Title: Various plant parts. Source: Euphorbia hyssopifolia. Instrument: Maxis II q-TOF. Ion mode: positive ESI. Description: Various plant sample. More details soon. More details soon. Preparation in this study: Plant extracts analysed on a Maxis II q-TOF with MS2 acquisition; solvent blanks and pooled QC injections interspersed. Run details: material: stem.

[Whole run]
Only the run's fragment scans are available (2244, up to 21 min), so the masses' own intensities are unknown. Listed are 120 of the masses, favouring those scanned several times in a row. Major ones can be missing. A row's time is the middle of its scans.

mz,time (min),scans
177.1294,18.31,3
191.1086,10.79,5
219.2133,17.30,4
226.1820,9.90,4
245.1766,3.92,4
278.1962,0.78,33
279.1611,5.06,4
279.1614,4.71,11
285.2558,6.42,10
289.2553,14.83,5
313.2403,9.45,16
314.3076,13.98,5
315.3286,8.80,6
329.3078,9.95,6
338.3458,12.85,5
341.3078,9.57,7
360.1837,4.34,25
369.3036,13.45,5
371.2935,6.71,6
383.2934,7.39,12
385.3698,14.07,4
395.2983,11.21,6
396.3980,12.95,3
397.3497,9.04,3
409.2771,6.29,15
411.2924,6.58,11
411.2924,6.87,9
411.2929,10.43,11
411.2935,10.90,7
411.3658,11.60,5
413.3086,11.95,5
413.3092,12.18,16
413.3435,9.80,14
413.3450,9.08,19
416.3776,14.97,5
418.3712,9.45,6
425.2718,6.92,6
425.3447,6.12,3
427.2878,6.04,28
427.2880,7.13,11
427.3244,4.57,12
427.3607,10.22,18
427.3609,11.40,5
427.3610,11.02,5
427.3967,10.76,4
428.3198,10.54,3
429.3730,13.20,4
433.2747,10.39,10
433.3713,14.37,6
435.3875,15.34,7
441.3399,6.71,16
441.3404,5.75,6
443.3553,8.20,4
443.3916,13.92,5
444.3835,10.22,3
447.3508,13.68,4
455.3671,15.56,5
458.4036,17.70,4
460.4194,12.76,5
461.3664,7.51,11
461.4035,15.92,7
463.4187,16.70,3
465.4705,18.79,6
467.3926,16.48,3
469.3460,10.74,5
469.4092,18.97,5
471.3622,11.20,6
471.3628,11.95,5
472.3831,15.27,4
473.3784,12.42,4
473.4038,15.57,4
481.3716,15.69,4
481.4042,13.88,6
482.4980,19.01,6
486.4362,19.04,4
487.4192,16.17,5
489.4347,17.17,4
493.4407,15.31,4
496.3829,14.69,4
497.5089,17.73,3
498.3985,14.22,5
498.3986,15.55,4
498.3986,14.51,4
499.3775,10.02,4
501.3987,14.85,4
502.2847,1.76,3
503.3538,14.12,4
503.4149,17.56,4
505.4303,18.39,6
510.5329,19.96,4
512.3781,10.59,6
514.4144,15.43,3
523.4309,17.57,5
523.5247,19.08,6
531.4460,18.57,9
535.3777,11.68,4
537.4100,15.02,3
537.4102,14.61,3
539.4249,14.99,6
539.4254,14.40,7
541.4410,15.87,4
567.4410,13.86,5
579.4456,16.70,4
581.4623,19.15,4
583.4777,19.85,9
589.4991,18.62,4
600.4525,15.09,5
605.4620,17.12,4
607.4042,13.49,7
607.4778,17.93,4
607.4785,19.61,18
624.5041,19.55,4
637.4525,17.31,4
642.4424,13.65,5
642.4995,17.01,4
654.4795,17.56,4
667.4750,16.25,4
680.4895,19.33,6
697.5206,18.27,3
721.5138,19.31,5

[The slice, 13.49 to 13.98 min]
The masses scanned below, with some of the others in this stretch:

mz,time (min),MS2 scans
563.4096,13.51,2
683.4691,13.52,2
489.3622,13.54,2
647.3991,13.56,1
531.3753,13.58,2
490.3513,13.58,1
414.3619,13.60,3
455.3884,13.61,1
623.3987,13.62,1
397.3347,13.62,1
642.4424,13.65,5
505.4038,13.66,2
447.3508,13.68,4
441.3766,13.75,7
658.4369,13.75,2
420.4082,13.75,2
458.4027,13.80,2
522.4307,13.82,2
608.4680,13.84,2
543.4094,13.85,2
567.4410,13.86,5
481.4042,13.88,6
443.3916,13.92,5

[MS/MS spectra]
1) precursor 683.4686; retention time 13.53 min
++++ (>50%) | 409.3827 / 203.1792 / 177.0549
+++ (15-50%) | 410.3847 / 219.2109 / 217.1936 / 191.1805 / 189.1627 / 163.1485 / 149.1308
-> Best ion formula, uncertain: C40H63N2O7+. This ion alone may not settle the call.
Peak assignments: 163.1485 C12H19+ | 177.0549 C10H9O3+ | 191.1805 C14H23+ | 203.1792 C15H23+ | 219.2109 C16H27+ | 409.3827 C30H49+

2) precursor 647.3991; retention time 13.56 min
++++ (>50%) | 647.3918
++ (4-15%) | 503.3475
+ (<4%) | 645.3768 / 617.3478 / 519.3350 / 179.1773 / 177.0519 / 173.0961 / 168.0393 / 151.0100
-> Best ion formula, uncertain: C38H56NaO7+. This ion alone may not settle the call.

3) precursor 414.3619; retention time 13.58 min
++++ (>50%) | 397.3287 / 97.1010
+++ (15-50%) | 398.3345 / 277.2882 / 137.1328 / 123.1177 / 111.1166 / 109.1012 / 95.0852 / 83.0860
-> C24H48NO4+; most likely C24H44O4 as [M+NH4]+. No structure assigned.
Peak assignments: 83.0860 C6H11+ | 95.0852 C7H11+ | 97.1010 C7H13+ | 109.1012 C8H13+ | 111.1166 C8H15+ | 123.1177 C9H15+ | 137.1328 C10H17+ | 277.2882 C20H37+

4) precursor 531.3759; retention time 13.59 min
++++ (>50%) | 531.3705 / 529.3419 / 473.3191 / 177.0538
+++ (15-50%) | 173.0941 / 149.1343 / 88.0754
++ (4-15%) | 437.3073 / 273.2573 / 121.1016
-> By mass alone: 88.0754 C4H10NO+. No confident formula. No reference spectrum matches.

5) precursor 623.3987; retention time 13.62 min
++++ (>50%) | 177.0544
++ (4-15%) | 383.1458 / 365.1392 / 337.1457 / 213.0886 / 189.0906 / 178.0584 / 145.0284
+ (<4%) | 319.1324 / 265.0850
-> Best ion formula, uncertain: C38H55O7+.
Chance of each structure for C38H54O7 [M+H]+: leonurusoleanolide C, COc1cc(C=CC(=O)OC2C(O)CC3(C)C4CC=C5C(O)C6(CCC5C4(C)CCC3C2(C)CO)CCC(C)(C)C6)ccc1O, p=0.10 | none of these, p=0.90
Peak assignments: 145.0284 C9H5O2+ | 177.0544 C10H9O3+ | 189.0906 C12H13O2+ | 365.1392 C22H21O5+

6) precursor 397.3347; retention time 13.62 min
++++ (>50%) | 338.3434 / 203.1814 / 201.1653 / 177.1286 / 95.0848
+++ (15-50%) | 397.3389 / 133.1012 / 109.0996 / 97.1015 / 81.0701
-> Comes out with scan 3, and together they fit one molecule, C24H44O4, as [M+NH4]+ there and [M+H]+ here. So this ion is probably C24H45O4+.

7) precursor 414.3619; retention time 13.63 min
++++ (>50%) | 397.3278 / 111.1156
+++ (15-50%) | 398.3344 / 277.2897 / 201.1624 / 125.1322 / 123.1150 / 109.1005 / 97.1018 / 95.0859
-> By mass alone: 125.1322 C9H17+, 97.1018 C7H13+, 95.0859 C7H11+. No confident formula. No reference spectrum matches.

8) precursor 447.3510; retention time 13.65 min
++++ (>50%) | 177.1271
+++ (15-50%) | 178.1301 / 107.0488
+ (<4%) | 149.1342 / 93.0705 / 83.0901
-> Best ion formula, uncertain: C28H47O4+.
Peak assignments: 107.0488 C7H7O+ | 177.1271 C12H17O+

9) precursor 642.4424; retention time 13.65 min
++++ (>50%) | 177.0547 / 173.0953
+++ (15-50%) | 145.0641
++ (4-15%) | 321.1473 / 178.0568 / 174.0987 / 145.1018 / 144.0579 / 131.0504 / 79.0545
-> By mass alone: 145.1018 C11H13+, 79.0545 C6H7+. No confident formula. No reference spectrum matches.

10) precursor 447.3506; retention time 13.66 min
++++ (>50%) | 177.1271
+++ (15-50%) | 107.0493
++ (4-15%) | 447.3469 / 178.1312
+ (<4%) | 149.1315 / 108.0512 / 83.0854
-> Best ion formula, uncertain: C28H47O4+.
Peak assignments: 107.0493 C7H7O+ | 177.1271 C12H17O+ | 447.3469 C28H47O4+ precursor

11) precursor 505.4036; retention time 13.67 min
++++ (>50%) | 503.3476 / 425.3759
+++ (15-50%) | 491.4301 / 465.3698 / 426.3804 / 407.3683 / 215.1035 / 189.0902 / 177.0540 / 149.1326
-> No confident formula. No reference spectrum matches.

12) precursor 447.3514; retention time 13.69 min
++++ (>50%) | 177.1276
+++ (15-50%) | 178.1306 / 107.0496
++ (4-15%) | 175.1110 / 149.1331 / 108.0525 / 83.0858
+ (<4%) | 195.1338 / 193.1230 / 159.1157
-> Best ion formula, uncertain: C28H47O4+.
Peak assignments: 83.0858 C6H11+ | 107.0496 C7H7O+ | 175.1110 C12H15O+ | 177.1276 C12H17O+

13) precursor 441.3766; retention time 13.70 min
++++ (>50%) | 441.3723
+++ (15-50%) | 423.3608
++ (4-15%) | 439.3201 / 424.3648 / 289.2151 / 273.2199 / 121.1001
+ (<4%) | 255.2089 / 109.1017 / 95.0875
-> The ion is C30H49O2+.

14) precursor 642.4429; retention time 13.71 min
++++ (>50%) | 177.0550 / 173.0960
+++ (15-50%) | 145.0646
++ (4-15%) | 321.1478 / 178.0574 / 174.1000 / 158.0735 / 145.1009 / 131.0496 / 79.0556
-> Best ion formula, uncertain: C38H60NO7+.
Peak assignments: 131.0496 C9H7O+ | 145.0646 C10H9O+ | 145.1009 C11H13+ | 173.0960 C12H13O+ | 177.0550 C10H9O3+ | 321.1478 C21H21O3+

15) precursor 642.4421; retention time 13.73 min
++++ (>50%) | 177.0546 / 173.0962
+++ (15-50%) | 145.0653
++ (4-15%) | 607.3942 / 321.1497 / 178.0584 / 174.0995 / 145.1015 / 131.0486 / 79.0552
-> Best ion formula, uncertain: C38H60NO7+.
Peak assignments: 79.0552 C6H7+ | 131.0486 C9H7O+ | 145.0653 C10H9O+ | 145.1015 C11H13+ | 173.0962 C12H13O+ | 177.0546 C10H9O3+ | 321.1497 C21H21O3+

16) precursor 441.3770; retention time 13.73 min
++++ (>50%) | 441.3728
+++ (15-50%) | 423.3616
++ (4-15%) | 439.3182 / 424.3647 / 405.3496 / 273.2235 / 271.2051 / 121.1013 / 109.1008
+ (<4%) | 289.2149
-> The ion is C30H49O2+.
Chance of each structure: Protopanaxatriol, CC(C)=CCCC(C)(O)C1CCC2(C)C1C(O)CC1C3(C)CCC(O)C(C)(C)C3C(O)CC12C as [M+H-2H2O]+, p=0.07 | CC(CCC1OC1(C)C)C1CCC2(C)C3CCC4C(C)(C)C(=O)CCC45CC35CCC12C as [M+H]+, p=0.06 | CC(CC=CC(C)(C)O)C1CCC2(C)C3CCC4C(C)(C)C(=O)CCC45CC35CCC12C as [M+H]+, p=0.04 | none of these, p=0.83
Peak assignments: 109.1008 C8H13+ | 271.2051 C19H27O+ | 423.3616 C30H47O+ loss of H2O | 441.3728 C30H49O2+ precursor

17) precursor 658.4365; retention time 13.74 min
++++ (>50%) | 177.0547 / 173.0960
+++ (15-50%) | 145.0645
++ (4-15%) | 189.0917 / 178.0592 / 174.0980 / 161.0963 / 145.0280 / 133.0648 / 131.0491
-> C38H60NO8+; most likely C38H56O8 as [M+NH4]+. No structure assigned.
Peak assignments: 131.0491 C9H7O+ | 133.0648 C9H9O+ | 145.0280 C9H5O2+ | 145.0645 C10H9O+ | 161.0963 C11H13O+ | 173.0960 C12H13O+ | 177.0547 C10H9O3+ | 189.0917 C12H13O2+

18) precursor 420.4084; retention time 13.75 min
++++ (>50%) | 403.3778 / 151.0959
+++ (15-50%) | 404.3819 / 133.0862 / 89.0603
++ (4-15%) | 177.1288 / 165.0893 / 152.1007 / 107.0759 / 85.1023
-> C24H54NO4+; most likely C24H50O4 as [M+NH4]+. No structure assigned.
Chance of each structure for C24H50O4 [M+NH4]+: 2-[2-(2-octadecoxyethoxy)ethoxy]ethanol, CCCCCCCCCCCCCCCCCCOCCOCCOCCO, p=0.50 | CC(C)CCCCCCCCCCCCCCCOCCOCCOCCO (in silico), p=0.03 | none of these, p=0.47
Peak assignments: 151.0959 C6H15O4+ | 403.3778 C24H51O4+ loss of NH3

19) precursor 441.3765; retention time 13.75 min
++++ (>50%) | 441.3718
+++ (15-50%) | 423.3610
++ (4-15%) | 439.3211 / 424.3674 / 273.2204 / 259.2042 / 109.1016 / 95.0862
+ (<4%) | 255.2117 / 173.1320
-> The ion is C30H49O2+.
Peak assignments: 95.0862 C7H11+ | 109.1016 C8H13+ | 173.1320 C13H17+ | 255.2117 C19H27+ | 273.2204 C19H29O+ | 423.3610 C30H47O+ loss of H2O | 441.3718 C30H49O2+ precursor

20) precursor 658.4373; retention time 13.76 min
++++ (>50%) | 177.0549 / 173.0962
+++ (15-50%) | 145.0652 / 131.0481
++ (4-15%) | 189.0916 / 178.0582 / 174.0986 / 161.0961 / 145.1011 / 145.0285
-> C38H60NO8+; most likely C38H56O8 as [M+NH4]+. No structure assigned.
Peak assignments: 145.0285 C9H5O2+ | 145.0652 C10H9O+ | 145.1011 C11H13+ | 161.0961 C11H13O+ | 173.0962 C12H13O+ | 177.0549 C10H9O3+ | 189.0916 C12H13O2+

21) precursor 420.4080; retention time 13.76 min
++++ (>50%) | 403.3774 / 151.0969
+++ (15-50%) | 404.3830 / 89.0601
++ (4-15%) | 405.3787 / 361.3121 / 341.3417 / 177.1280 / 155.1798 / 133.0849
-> C24H54NO4+; most likely C24H50O4 as [M+NH4]+. No structure assigned.
Chance of each structure for C24H50O4 [M+NH4]+: 2-[2-(2-octadecoxyethoxy)ethoxy]ethanol, CCCCCCCCCCCCCCCCCCOCCOCCOCCO, p=0.50 | CC(C)CCCCCCCCCCCCCCCOCCOCCOCCO (in silico), p=0.03 | none of these, p=0.47
Peak assignments: 151.0969 C6H15O4+ | 155.1798 C11H23+ | 341.3417 C22H45O2+ | 403.3774 C24H51O4+ loss of NH3

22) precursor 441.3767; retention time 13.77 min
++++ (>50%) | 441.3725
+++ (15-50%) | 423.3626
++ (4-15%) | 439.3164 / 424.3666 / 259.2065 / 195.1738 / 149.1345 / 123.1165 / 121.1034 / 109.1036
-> The ion is C30H49O2+.
Peak assignments: 123.1165 C9H15+ | 195.1738 C13H23O+ | 259.2065 C18H27O+ | 423.3626 C30H47O+ loss of H2O | 441.3725 C30H49O2+ precursor

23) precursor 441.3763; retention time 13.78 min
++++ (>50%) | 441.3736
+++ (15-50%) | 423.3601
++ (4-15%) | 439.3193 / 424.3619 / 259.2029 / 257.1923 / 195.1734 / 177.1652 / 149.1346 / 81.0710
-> The ion is C30H49O2+.

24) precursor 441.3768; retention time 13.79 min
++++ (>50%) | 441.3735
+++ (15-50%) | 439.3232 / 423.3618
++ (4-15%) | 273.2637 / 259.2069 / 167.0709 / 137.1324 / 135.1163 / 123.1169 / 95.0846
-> The ion is C30H49O2+.

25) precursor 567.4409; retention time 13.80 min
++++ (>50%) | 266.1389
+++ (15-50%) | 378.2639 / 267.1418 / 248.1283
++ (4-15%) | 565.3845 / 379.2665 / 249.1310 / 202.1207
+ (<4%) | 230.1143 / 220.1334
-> C32H59N2O6+; most likely C32H55NO6 as [M+NH4]+. No structure assigned.
Peak assignments: 248.1283 C14H18NO3+ | 266.1389 C14H20NO4+ | 378.2639 C22H36NO4+

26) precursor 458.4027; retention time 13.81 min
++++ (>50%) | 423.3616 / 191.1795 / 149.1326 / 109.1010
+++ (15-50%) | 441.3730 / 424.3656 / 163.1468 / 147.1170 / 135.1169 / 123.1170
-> C30H52NO2+; most likely C30H48O2 as [M+NH4]+. No structure assigned.
Peak assignments: 109.1010 C8H13+ | 123.1170 C9H15+ | 135.1169 C10H15+ | 191.1795 C14H23+ | 423.3616 C30H47O+ loss of H2O + NH3 | 441.3730 C30H49O2+ loss of NH3

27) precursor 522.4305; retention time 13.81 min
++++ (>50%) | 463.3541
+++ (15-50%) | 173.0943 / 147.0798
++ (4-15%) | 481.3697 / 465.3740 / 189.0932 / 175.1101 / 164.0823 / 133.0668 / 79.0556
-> The ion is C30H56N3O4+. This ion alone may not settle the call.
Peak assignments: 147.0798 C10H11O+ | 164.0823 C8H10N3O+ | 173.0943 C10H11N3+• | 175.1101 C10H13N3+• | 463.3541 C27H47N2O4+ loss of C3H9N

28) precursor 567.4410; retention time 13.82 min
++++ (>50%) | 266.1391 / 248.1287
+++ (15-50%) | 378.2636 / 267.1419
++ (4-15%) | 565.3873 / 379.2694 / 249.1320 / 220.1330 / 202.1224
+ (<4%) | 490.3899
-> C32H59N2O6+; most likely C32H55NO6 as [M+NH4]+. No structure assigned.
Peak assignments: 202.1224 C13H16NO+ | 220.1330 C13H18NO2+ | 248.1287 C14H18NO3+ | 266.1391 C14H20NO4+ | 378.2636 C22H36NO4+

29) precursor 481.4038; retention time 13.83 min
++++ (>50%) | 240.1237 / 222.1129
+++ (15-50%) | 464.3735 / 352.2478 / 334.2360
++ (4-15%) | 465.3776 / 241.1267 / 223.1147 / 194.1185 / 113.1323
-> C28H53N2O4+; most likely C28H49NO4 as [M+NH4]+. No structure assigned. Class: Fatty Acyls.
Peak assignments: 113.1323 C8H17+ | 194.1185 C11H16NO2+ | 222.1129 C12H16NO3+ | 240.1237 C12H18NO4+ | 352.2478 C20H34NO4+ | 464.3735 C28H50NO4+ loss of NH3

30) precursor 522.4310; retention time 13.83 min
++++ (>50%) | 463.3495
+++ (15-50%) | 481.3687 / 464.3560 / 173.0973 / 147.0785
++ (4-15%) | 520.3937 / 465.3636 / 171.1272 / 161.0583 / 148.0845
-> The ion is C30H56N3O4+. This ion alone may not settle the call.

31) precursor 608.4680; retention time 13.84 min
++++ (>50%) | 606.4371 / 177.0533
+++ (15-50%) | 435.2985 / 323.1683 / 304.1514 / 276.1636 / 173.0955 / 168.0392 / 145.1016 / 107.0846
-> Best ion formula, uncertain: C34H62N3O6+. This ion alone may not settle the call.
Peak assignments: 145.1016 C11H13+ | 173.0955 C12H13O+ | 177.0533 C8H7N3O2+• | 276.1636 C19H20N2+• | 304.1514 C12H22N3O6+ | 435.2985 C25H41NO5+•

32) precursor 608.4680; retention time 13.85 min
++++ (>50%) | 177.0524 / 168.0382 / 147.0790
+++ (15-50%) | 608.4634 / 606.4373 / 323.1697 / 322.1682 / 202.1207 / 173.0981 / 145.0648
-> Best ion formula, uncertain: C34H62N3O6+. This ion alone may not settle the call.

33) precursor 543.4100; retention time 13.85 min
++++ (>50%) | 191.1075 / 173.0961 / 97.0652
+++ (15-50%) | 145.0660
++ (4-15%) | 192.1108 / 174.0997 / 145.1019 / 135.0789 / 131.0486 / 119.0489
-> By mass alone: 145.1019 C11H13+, 97.0652 C6H9O+. No confident formula. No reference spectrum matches.

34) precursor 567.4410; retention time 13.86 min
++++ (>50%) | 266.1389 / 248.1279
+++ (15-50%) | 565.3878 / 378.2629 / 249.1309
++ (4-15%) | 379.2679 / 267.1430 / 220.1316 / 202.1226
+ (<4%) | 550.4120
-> C32H59N2O6+; most likely C32H55NO6 as [M+NH4]+. No structure assigned.
Peak assignments: 202.1226 C13H16NO+ | 248.1279 C14H18NO3+ | 266.1389 C14H20NO4+ | 378.2629 C22H36NO4+

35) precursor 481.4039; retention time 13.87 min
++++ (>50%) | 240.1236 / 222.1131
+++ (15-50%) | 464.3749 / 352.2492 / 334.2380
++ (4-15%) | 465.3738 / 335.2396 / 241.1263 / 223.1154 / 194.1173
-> The ion is C28H53N2O4+.
Peak assignments: 194.1173 C11H16NO2+ | 222.1131 C12H16NO3+ | 240.1236 C12H18NO4+ | 352.2492 C20H34NO4+ | 464.3749 C28H50NO4+ loss of NH3

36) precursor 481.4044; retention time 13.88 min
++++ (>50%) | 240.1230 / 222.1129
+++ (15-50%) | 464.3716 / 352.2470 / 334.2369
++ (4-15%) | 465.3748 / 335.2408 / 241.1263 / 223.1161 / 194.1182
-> C28H53N2O4+; most likely C28H49NO4 as [M+NH4]+. No structure assigned.
Peak assignments: 194.1182 C11H16NO2+ | 222.1129 C12H16NO3+ | 240.1230 C12H18NO4+ | 352.2470 C20H34NO4+

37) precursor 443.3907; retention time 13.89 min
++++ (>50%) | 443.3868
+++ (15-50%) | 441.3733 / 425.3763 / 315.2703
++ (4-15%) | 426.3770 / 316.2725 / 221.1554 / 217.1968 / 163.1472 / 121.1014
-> C30H51O2+; most likely C30H50O2 as [M+H]+. No structure assigned.

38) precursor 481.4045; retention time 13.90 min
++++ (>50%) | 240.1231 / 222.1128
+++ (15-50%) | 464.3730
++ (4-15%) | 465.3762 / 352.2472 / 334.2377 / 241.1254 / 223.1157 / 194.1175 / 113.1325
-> C28H53N2O4+; most likely C28H49NO4 as [M+NH4]+. No structure assigned.
Peak assignments: 113.1325 C8H17+ | 194.1175 C11H16NO2+ | 222.1128 C12H16NO3+ | 240.1231 C12H18NO4+ | 352.2472 C20H34NO4+ | 464.3730 C28H50NO4+ loss of NH3

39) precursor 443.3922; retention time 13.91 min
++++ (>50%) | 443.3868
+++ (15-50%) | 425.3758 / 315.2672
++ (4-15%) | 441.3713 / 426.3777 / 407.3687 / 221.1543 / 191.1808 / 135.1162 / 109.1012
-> Best ion formula, uncertain: C30H51O2+. This scan alone may not settle the call.

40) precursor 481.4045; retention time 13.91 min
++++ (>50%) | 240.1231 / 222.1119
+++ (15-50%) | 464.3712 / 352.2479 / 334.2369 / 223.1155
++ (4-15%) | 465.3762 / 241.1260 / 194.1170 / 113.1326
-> C28H53N2O4+; most likely C28H49NO4 as [M+NH4]+. No structure assigned.
Peak assignments: 113.1326 C8H17+ | 194.1170 C11H16NO2+ | 222.1119 C12H16NO3+ | 240.1231 C12H18NO4+ | 352.2479 C20H34NO4+

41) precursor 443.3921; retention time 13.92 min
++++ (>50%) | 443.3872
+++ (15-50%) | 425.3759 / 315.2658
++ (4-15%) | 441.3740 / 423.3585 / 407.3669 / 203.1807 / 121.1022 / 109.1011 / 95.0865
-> Best ion formula, uncertain: C30H51O2+. This scan alone may not settle the call.

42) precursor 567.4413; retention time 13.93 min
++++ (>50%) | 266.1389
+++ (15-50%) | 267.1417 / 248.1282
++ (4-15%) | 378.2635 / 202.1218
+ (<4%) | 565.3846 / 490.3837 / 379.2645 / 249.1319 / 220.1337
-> C32H59N2O6+; most likely C32H55NO6 as [M+NH4]+. No structure assigned.
Peak assignments: 248.1282 C14H18NO3+ | 266.1389 C14H20NO4+ | 378.2635 C22H36NO4+

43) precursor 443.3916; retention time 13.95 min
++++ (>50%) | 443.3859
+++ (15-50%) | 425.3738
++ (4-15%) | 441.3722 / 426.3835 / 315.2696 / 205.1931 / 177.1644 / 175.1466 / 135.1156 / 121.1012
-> No confident formula. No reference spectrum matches.

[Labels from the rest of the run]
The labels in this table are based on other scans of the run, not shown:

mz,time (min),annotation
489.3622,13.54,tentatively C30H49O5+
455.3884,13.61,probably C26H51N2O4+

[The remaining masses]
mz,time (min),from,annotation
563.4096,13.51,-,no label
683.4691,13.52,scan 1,tentatively C40H63N2O7+
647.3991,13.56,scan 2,tentatively C38H56NaO7+
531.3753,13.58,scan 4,no label
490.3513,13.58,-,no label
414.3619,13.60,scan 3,probably C24H44O4 [M+NH4]+
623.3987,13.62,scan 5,tentatively C38H55O7+
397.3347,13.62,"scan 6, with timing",probably [M+H]+ of the molecule that gives 414.3619 (C24H44O4)
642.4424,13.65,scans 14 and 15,tentatively C38H60NO7+
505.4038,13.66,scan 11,no label
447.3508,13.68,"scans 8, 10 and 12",tentatively C28H47O4+
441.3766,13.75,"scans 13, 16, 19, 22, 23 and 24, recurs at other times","probably C30H49O2+ (perhaps background, or a peak's tail)"
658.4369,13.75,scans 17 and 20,probably C38H56O8 [M+NH4]+
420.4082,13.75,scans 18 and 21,probably C24H50O4 [M+NH4]+
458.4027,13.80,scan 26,probably C30H48O2 [M+NH4]+
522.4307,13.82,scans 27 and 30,probably C30H56N3O4+
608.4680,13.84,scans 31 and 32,tentatively C34H62N3O6+
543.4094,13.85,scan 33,no label
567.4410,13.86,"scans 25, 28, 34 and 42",probably C32H55NO6 [M+NH4]+
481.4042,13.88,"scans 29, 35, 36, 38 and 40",probably C28H49NO4 [M+NH4]+
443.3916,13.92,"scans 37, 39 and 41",probably C30H50O2 [M+H]+

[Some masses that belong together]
- At 13.60 min, 2 masses probably come from one molecule, C24H44O4: 414.3619 [M+NH4]+ and 397.3347 [M+H]+.